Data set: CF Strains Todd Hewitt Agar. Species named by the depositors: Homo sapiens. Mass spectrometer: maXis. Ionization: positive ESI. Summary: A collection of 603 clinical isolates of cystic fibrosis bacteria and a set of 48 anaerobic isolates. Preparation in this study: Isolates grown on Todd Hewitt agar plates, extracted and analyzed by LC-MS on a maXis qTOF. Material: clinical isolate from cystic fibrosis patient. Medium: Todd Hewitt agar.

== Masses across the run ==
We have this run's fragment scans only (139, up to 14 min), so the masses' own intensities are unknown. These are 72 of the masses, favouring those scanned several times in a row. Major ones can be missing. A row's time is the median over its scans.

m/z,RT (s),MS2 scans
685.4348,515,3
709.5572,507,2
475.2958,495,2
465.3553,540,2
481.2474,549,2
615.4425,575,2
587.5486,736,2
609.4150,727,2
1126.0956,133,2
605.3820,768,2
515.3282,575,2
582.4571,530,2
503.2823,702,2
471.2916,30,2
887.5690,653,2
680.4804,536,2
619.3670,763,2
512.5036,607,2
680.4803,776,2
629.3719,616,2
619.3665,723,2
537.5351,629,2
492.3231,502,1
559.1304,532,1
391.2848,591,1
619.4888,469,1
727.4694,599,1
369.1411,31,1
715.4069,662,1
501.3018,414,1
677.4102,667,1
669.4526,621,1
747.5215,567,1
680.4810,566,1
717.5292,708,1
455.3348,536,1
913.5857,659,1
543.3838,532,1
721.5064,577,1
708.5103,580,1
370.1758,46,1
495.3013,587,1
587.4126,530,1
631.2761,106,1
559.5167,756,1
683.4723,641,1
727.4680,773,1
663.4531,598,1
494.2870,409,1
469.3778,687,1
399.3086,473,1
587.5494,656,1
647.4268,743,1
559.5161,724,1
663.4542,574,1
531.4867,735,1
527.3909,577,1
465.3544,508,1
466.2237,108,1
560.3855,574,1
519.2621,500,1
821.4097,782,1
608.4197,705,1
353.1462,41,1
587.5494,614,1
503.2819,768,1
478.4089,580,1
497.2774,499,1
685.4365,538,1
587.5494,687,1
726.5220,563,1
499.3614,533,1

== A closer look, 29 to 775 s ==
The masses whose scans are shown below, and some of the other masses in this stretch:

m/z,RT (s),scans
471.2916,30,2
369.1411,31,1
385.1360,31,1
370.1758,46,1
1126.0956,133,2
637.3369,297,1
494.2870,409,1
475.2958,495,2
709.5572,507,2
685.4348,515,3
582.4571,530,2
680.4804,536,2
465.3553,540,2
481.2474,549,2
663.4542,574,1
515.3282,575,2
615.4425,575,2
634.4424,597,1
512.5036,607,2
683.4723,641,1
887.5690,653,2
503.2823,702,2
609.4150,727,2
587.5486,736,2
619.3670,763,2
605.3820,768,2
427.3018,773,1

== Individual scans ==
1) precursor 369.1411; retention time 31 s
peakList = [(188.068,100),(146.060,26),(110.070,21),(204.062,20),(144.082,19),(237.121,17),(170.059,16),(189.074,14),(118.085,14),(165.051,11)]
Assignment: Best ion formula, uncertain: C18H20F3N2O3+. Estimated probability 0.65.
Annotated peaks: 188.068: C9H9F3N+; 170.059: C11H8NO+; 118.085: C5H12NO2+
Candidates for C18H19F3N2O3 [M+H]+, with the chance of each: O=C(O)C(Cc1c[nH]c2ccccc12)NC(=O)C1(C(F)(F)F)CCCC1 (in silico): 0.11; none of these: 0.89

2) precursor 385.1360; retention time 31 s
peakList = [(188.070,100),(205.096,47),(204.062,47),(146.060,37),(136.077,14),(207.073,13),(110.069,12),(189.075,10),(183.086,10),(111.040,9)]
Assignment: Unassigned.

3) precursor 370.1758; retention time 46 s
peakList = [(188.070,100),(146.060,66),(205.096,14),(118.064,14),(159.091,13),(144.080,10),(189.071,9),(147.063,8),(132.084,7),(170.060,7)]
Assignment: Best ion formula, uncertain: C20H24N3O4+. Estimated probability 0.83.
Annotated peaks: 205.096: C11H13N2O2+; 188.070: C11H10NO2+; 170.060: C11H8NO+; 159.091: C10H11N2+; 146.060: C9H8NO+; 144.080: C10H10N+; 118.064: C8H8N+

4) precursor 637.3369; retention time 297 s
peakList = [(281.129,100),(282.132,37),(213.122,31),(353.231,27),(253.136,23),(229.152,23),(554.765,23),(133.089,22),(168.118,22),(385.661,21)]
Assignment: No confident match or formula.

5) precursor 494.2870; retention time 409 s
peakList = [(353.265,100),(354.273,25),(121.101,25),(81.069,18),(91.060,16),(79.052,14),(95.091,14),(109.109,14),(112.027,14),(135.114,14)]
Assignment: Best ion formula, uncertain: C23H45NO8P+. Estimated probability 0.83. Class: Glycerophospholipids.
Annotated peaks: 354.273: C17H41NO4P+; 353.265: C21H37O4+; 121.101: C9H13+; 81.069: C6H9+

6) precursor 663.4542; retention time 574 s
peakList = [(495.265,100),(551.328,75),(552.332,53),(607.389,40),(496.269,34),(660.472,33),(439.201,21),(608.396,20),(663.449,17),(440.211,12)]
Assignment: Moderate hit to Tris(2,4-di-tert-butylphenyl)phosphate, CC(C)(C)c1ccc(OP(=O)(Oc2ccc(C(C)(C)C)cc2C(C)(C)C)Oc2ccc(C(C)(C)C)cc2C(C)(C)C)c(C(C)(C)C)c1; C42H63O4P as [M+H]+. The formula is firmer than the structure. Class: Organic phosphoric acids and derivatives.
Annotated peaks: 663.449: C42H64O4P+ precursor; 607.389: C38H56O4P+ (C4H8 lost); 551.328: C34H48O4P+; 495.265: C30H40O4P+; 439.201: C26H32O4P+

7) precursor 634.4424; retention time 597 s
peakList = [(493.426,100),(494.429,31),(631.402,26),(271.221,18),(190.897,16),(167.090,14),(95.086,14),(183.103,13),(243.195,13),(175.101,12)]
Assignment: phosphatidylethanolamine; PE 28:1; C33H64NO8P; [M+H]+.
Annotated peaks: 493.426: C31H57O4+; 243.195: C14H27O3+; 167.090: C6H15O5+; 95.086: C7H11+

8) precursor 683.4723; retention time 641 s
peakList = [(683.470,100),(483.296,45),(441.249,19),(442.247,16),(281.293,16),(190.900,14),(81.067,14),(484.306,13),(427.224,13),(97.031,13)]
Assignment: No confident match or formula.

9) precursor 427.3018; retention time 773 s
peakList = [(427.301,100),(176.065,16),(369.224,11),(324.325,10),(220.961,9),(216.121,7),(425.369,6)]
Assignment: Tentatively leupeptin, CC(=O)NC(CC(C)C)C(=O)NC(CC(C)C)C(=O)NC(C=O)CCCNC(=N)N or a related isomer (C20H38N6O4, [M+H]+). Estimated probability 0.61.
Annotated peaks: 427.301: C20H39N6O4+ precursor; 369.224: C16H29N6O4+ (C4H10 lost); 176.065: C5H10N3O4+

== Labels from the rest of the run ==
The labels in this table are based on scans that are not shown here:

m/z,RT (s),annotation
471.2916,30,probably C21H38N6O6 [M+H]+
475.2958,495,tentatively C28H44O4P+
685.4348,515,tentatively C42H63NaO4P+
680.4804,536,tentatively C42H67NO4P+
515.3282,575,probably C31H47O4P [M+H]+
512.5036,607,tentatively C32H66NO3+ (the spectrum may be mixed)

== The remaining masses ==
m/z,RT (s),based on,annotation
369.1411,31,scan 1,tentatively C18H20F3N2O3+
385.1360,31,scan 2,unknown
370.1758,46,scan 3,tentatively C20H24N3O4+
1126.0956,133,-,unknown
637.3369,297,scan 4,unknown
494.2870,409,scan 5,tentatively C23H45NO8P+
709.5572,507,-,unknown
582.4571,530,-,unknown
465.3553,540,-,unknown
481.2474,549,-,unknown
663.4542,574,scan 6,"tentatively Tris(2,4-di-tert-butylphenyl)phosphate or an isomer, C42H63O4P [M+H]+, usually a lab contaminant"
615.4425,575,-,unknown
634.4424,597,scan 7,"PE 28:1, C33H64NO8P [M+H]+"
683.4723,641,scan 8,unknown
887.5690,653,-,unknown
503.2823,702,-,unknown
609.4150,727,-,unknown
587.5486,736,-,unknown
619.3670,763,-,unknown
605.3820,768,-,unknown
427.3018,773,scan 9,"tentatively leupeptin or an isomer, C20H38N6O4 [M+H]+"